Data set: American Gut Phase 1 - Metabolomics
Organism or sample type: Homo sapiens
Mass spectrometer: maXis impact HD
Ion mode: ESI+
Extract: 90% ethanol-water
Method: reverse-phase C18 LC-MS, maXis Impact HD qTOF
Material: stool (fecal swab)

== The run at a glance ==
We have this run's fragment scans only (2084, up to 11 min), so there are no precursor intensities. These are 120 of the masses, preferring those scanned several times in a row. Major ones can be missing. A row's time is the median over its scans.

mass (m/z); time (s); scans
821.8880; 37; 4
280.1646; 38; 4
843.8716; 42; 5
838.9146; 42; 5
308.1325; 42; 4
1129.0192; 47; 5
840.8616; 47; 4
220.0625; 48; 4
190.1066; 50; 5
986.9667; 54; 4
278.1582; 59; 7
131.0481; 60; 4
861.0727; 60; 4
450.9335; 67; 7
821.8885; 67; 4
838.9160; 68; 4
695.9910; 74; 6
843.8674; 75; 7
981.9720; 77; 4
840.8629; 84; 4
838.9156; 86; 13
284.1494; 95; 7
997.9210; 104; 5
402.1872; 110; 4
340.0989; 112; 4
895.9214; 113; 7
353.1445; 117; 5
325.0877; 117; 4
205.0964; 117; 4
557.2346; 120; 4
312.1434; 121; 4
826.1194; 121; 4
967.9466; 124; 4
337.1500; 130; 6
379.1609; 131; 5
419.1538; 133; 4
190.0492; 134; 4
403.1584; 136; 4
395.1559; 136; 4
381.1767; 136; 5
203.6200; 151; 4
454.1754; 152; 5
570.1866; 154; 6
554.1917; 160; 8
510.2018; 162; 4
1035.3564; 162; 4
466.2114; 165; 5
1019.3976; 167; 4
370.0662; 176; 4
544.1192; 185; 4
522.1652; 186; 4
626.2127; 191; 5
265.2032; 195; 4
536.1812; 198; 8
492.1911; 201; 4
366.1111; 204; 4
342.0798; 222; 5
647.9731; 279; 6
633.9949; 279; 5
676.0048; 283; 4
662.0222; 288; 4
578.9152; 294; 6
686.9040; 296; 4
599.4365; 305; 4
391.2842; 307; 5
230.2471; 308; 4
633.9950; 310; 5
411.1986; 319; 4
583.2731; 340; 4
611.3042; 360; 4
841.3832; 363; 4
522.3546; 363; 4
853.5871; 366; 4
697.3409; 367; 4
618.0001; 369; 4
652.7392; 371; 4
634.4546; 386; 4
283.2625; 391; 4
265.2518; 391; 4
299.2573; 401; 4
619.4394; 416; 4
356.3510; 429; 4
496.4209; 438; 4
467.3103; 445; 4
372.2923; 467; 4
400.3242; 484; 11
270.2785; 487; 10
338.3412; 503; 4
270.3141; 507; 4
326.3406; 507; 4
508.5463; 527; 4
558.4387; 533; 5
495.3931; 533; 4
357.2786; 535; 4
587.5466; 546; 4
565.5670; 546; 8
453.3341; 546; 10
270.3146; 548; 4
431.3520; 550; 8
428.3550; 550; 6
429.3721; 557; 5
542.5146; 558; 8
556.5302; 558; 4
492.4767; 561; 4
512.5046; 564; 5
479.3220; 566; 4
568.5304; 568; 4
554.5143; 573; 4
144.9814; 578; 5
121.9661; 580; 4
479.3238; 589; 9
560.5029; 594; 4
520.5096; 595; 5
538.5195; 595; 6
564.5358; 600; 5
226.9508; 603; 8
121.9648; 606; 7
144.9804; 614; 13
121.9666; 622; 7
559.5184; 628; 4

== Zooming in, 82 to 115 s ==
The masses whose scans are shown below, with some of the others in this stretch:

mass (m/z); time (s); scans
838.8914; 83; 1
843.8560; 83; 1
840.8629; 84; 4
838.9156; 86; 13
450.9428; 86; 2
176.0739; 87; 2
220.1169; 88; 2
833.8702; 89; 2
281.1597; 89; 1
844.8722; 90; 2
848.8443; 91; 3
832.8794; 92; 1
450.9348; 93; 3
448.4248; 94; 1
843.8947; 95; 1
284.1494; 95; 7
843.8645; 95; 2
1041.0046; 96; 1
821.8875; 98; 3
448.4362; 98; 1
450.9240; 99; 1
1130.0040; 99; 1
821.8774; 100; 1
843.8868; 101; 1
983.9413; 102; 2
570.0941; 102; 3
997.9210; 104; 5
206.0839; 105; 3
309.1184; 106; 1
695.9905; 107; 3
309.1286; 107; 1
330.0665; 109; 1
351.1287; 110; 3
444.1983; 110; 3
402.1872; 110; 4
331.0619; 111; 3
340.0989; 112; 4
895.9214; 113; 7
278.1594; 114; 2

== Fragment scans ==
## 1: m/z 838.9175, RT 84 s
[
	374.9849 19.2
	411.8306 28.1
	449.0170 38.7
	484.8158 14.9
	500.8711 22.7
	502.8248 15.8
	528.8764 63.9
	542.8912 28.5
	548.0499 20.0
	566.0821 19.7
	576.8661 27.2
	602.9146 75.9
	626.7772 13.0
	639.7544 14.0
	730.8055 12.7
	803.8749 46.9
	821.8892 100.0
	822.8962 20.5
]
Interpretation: Neutral losses: NH3 to 821.8892, H2O + NH3 to 803.8749. No formula scored well. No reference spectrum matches.

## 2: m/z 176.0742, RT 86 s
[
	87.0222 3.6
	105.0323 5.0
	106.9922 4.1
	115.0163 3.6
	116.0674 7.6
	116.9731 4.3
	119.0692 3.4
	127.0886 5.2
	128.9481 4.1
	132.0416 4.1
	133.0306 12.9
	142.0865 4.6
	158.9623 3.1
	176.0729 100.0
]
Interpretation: Best ion formula, uncertain: C7H14NO2S+. This spectrum alone may not be enough to confirm it.

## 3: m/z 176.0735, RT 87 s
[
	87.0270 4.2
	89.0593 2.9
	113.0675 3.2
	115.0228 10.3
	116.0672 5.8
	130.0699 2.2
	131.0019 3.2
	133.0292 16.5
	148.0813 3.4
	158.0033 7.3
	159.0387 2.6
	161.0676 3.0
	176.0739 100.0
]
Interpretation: Best ion formula, uncertain: C7H14NO2S+. This spectrum alone may not be enough to confirm it.

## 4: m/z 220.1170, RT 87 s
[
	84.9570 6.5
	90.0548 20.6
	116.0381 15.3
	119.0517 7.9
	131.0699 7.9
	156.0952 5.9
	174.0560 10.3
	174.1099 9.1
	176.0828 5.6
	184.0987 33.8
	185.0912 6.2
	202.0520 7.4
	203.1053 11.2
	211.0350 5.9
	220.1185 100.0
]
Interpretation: Neutral losses: CH2O2 to 174.1099. Small ions: 131.0699 C6H11O3+, 90.0548 C3H8NO2+. No formula scored well. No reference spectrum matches.

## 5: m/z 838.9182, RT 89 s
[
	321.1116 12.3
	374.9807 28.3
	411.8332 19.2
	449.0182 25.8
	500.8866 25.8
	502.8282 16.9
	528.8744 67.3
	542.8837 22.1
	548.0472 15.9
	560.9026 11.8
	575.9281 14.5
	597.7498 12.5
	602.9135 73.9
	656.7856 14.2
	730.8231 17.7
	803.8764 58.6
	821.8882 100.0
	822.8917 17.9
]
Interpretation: Neutral losses: NH3 to 821.8882, H2O + NH3 to 803.8764. No formula scored well. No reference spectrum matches.

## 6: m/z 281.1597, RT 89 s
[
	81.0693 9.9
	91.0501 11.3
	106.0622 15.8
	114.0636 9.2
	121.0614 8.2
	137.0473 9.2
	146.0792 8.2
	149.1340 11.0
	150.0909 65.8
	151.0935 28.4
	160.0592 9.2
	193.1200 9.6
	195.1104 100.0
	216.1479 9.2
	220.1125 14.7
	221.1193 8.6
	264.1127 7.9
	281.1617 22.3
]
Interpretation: Small ions: 150.0909 C9H12NO+, 81.0693 C6H9+. No formula scored well. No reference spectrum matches.

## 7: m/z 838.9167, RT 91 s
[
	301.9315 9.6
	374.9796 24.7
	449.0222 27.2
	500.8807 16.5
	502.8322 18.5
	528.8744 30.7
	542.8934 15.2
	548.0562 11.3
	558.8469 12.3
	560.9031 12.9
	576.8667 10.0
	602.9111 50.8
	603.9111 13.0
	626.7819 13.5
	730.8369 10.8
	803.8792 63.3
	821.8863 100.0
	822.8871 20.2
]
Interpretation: Neutral losses: NH3 to 821.8863, H2O + NH3 to 803.8792. No formula scored well. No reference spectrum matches.

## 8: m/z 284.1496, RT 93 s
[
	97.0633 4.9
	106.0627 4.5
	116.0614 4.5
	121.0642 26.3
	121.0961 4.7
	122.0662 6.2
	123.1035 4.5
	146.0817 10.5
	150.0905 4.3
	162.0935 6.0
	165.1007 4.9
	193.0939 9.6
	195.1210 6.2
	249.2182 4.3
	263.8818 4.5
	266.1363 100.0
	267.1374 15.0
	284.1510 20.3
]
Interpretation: Likely formula C14H21NO5 ([M+H]+, ion C14H22NO5+).
Peak assignments: 284.1510: C14H22NO5+ precursor | 266.1363: C14H20NO4+ (loss of H2O) | 195.1210: C8H19O5+ (loss of C6H3N) | 150.0905: C9H12NO+ | 121.0642: C8H9O+ | 97.0633: C6H9O+

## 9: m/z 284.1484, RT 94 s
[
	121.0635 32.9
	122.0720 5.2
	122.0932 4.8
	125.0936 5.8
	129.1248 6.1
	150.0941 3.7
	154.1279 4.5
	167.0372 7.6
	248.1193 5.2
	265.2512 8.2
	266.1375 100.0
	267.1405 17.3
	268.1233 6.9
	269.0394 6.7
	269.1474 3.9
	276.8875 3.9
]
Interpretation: Neutral losses: H2O to 266.1375. Tentative formulas, best first: C14H22NO5+, score 0.78. If right, neutral C14H21NO5, [M+H]+. Assuming C14H22NO5+: assigned product ions: 266.1375 C14H20NO4+, 121.0635 C8H9O+. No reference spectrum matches.

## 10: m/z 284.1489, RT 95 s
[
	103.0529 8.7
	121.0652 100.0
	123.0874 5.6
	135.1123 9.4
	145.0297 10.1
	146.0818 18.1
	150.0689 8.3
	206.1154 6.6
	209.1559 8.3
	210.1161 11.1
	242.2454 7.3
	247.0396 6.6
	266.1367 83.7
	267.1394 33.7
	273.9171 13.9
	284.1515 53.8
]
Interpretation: Neutral losses: H2O to 266.1367. Small ions: 103.0529 C8H7+. No formula scored well. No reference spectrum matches.

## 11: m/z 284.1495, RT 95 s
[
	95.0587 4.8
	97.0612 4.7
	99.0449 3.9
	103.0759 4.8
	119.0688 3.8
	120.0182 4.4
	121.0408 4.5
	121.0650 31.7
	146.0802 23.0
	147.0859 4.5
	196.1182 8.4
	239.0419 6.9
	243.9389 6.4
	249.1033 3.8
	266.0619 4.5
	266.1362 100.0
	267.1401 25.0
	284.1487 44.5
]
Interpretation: Best ion formula, uncertain: C14H22NO5+. Another ion of the same compound would help confirm this.
Peak assignments: 284.1487: C14H22NO5+ precursor | 266.1362: C14H20NO4+ (loss of H2O) | 146.0802: C6H12NO3+ | 121.0650: C8H9O+

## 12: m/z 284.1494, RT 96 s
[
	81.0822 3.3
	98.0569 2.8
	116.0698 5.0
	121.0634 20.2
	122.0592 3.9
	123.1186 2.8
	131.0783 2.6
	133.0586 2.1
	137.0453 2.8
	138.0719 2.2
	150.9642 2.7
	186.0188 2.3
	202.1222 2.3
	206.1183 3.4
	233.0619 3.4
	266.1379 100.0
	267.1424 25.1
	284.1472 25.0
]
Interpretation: Best ion formula, uncertain: C14H22NO5+. Another ion of the same compound would help confirm this.
Peak assignments: 284.1472: C14H22NO5+ precursor | 266.1379: C14H20NO4+ (loss of H2O) | 121.0634: C8H9O+ | 116.0698: C5H10NO2+

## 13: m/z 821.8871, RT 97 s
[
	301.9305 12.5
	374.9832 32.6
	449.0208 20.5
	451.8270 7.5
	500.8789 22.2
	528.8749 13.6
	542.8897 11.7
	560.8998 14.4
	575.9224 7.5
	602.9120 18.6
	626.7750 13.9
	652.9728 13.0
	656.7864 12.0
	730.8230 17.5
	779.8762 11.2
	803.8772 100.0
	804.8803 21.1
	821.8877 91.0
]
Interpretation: [M+H]+ of C19H26I3N3O9. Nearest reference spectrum Iohexol, CC(=O)N(CC(O)CO)c1c(I)c(C(=O)NCC(O)CO)c(I)c(C(=O)NCC(O)CO)c1I; the fit is partial, so an isomer is as likely. (Benzene and substituted derivatives)

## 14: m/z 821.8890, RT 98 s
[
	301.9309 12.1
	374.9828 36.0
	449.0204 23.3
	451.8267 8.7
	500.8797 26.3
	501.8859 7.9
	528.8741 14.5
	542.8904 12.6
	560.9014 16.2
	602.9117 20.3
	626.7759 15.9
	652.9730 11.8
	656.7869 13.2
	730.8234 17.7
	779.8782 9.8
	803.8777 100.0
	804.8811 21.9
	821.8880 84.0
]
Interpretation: Tentative: Iohexol (C19H26I3N3O9, [M+H]+), c1(C(=O)NCC(O)CO)c(I)c(C(=O)NCC(O)CO)c(I)c(N(CC(O)CO)C(C)=O)c1I, or a close isomer.

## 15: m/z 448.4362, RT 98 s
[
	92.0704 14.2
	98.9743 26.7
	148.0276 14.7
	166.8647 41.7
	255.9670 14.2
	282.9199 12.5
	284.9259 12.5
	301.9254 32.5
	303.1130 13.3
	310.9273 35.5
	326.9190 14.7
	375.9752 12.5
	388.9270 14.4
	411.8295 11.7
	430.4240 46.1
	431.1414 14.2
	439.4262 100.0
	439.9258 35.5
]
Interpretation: Neutral losses: H2O to 430.4240. Small ions: 92.0704 C3H10NO2+. No formula scored well. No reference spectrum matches.

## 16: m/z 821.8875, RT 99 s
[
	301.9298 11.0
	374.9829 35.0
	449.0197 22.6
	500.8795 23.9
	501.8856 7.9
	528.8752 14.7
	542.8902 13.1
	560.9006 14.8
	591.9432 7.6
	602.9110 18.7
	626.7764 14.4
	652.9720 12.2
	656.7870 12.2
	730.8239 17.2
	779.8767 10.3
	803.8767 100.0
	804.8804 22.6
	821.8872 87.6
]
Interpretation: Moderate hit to Iohexol, CC(=O)N(CC(O)CO)c1c(I)c(C(=O)NCC(O)CO)c(I)c(C(=O)NCC(O)CO)c1I; C19H26I3N3O9 as [M+H]+. The formula is firmer than the structure. Class: Benzene and substituted derivatives.

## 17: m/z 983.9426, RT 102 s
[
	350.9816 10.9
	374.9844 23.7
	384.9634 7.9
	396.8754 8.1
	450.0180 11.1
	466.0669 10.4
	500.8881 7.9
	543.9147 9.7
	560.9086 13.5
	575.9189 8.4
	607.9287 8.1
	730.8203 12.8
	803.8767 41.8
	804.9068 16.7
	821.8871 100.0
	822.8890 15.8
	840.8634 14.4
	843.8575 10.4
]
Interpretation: Neutral losses: C6H10O5 to 821.8871, C6H12O6 to 803.8767. No formula scored well. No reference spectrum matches.

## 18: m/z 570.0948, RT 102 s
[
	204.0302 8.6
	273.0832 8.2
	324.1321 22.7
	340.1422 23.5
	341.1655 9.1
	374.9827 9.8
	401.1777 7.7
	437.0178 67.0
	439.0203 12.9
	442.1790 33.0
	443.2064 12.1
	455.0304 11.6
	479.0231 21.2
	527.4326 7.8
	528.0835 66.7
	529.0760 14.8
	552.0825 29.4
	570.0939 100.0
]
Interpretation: Neutral losses: H2O to 552.0825, C2H2O to 528.0835. No formula scored well. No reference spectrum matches.

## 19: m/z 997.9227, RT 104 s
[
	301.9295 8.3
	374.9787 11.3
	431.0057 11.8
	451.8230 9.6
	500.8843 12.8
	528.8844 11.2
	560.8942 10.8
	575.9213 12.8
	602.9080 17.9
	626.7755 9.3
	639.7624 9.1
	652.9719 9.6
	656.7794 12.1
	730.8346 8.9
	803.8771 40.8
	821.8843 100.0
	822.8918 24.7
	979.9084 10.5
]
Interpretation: Best ion formula, uncertain: C37H26Cl6NO19+.
Peak assignments: 979.9084: C37H24Cl6NO18+ (loss of H2O) | 821.8843: C31H18Cl6NO13+ | 639.7624: C13H4Cl6NO16+ | 301.9295: C3H6Cl2NO11+

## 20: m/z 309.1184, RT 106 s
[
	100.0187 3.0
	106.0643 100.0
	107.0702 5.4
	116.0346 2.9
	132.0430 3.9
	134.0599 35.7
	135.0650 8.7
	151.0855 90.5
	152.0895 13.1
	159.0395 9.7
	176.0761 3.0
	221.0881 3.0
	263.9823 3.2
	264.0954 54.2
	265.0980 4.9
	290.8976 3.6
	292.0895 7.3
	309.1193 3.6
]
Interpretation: Neutral losses: CH3NO to 264.0954. Tentative formulas, best first: C13H17N4O5+, score 0.52. If right, neutral C13H16N4O5, [M+H]+. Assuming C13H17N4O5+: assigned product ions: 292.0895 C13H14N3O5+, 264.0954 C12H14N3O4+, 159.0395 C5H7N2O4+, 151.0855 C8H11N2O+, 134.0599 C8H8NO+, 106.0643 C7H8N+. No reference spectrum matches.

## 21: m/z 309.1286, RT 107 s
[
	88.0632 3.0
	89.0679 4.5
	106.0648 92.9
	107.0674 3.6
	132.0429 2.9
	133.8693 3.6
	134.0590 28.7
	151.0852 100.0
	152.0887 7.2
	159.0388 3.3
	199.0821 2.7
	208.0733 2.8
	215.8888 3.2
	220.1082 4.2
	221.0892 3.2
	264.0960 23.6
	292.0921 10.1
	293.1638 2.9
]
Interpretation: Small ions: 106.0648 C7H8N+. Tentative formulas, best first: C11H21N2O8+, score 0.23. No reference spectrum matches.

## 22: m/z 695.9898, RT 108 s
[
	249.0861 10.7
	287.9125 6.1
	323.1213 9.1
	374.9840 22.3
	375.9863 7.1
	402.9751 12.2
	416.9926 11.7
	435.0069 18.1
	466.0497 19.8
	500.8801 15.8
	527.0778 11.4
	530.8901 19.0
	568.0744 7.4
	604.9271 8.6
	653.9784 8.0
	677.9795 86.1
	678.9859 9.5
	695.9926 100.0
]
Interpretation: Formula C17H19BrFN5O19 ([M+H]+), rings plus double bonds: 10. No structure assigned.
Peak assignments: 695.9926: C17H20BrFN5O19+ precursor | 678.9859: C17H19BrFN5O18+• | 677.9795: C17H18BrFN5O18+ (loss of H2O) | 653.9784: C15H18BrFN5O18+ (loss of C2H2O) | 604.9271: C14H11BrFN4O17+ (loss of C3H9NO2) | 527.0778: C15H18FN5O15+•

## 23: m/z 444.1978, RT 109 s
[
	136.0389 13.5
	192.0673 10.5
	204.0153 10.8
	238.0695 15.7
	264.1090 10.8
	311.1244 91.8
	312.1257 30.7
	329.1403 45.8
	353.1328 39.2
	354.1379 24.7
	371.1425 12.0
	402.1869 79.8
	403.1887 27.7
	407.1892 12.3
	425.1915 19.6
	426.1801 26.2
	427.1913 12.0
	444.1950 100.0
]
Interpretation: Neutral losses: C2H2O to 402.1869, C3H9NO2 to 353.1328. No formula scored well. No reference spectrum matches.

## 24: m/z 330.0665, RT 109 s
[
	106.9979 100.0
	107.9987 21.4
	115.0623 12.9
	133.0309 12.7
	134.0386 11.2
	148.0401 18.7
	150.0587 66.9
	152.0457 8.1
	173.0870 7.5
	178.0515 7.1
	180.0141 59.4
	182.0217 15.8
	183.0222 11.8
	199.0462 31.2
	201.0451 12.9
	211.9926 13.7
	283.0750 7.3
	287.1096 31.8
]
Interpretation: No formula scored well. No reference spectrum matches.

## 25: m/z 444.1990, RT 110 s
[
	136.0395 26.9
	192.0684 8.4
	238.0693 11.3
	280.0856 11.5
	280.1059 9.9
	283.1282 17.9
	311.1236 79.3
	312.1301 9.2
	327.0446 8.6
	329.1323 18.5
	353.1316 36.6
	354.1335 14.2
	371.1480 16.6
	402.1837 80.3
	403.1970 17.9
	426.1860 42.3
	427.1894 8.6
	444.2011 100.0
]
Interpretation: Neutral losses: H2O to 426.1860. No formula scored well. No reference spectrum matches.

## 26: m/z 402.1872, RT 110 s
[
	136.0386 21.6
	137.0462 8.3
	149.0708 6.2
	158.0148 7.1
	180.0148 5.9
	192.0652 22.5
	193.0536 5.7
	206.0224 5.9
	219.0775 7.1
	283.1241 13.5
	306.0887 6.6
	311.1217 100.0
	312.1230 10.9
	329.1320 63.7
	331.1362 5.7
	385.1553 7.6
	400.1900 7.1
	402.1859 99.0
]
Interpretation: Neutral losses: C3H9NO2 to 311.1217. Tentative formulas, best first: C17H28N3O8+, score 0.10. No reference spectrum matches.

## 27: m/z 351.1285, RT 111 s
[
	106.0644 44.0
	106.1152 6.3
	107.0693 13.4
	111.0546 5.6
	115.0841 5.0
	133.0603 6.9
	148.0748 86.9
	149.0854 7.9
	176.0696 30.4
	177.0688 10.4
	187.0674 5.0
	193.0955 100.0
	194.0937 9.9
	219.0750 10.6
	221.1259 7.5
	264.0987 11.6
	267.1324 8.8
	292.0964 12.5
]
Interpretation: Small ions: 111.0546 C5H7N2O+, 106.0644 C7H8N+. No formula scored well. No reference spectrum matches.

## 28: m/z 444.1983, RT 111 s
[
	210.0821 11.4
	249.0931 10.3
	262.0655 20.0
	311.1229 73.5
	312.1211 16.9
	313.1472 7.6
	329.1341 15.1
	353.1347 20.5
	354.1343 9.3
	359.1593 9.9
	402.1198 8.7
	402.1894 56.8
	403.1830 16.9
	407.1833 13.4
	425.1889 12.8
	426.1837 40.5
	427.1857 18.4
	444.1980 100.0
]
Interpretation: Neutral losses: C3H9NO2 to 353.1347. No formula scored well. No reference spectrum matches.

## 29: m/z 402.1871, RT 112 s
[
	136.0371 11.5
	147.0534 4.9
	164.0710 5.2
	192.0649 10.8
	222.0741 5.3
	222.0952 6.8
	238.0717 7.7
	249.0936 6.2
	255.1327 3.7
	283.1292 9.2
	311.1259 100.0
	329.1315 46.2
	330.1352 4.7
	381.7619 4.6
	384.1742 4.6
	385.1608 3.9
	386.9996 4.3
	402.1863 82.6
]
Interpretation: Tentative formulas, best first: C17H28N3O8+, score 0.74. If right, neutral C17H27N3O8, [M+H]+. Assuming C17H28N3O8+: peaks explained: 384.1742 C17H26N3O7+, 329.1315 C14H21N2O7+, 283.1292 C13H19N2O5+, 222.0952 C8H16NO6+, 222.0741 C11H12NO4+, 192.0649 C10H10NO3+. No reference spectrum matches.

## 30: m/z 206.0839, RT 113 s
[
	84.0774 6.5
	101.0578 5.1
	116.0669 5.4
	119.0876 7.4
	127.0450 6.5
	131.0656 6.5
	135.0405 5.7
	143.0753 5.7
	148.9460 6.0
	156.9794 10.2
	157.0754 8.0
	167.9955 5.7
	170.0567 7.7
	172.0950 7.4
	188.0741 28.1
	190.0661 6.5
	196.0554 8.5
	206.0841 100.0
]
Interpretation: Neutral losses: H2S to 172.0950. No formula scored well. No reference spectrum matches.

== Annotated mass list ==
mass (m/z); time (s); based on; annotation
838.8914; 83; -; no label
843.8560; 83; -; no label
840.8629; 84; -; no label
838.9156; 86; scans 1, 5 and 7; no label
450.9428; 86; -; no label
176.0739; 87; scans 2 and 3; tentatively C7H14NO2S+
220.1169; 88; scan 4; no label
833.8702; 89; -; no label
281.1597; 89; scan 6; no label
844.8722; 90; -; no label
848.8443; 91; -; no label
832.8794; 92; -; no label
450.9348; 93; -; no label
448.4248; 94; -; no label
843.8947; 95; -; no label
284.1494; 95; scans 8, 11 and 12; probably C14H21NO5 [M+H]+
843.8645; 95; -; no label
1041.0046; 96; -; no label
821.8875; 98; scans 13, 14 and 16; tentatively Iohexol or an isomer, C19H26I3N3O9 [M+H]+
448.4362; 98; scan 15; no label
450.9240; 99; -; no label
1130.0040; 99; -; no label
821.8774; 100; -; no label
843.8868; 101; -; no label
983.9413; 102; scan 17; no label
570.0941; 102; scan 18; no label
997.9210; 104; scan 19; tentatively C37H26Cl6NO19+
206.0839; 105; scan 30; no label
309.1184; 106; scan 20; no label
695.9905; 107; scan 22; probably C17H19BrFN5O19 [M+H]+
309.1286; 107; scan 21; no label
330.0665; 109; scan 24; no label
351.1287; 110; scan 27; no label
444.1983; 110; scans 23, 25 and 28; no label
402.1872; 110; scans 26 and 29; no label
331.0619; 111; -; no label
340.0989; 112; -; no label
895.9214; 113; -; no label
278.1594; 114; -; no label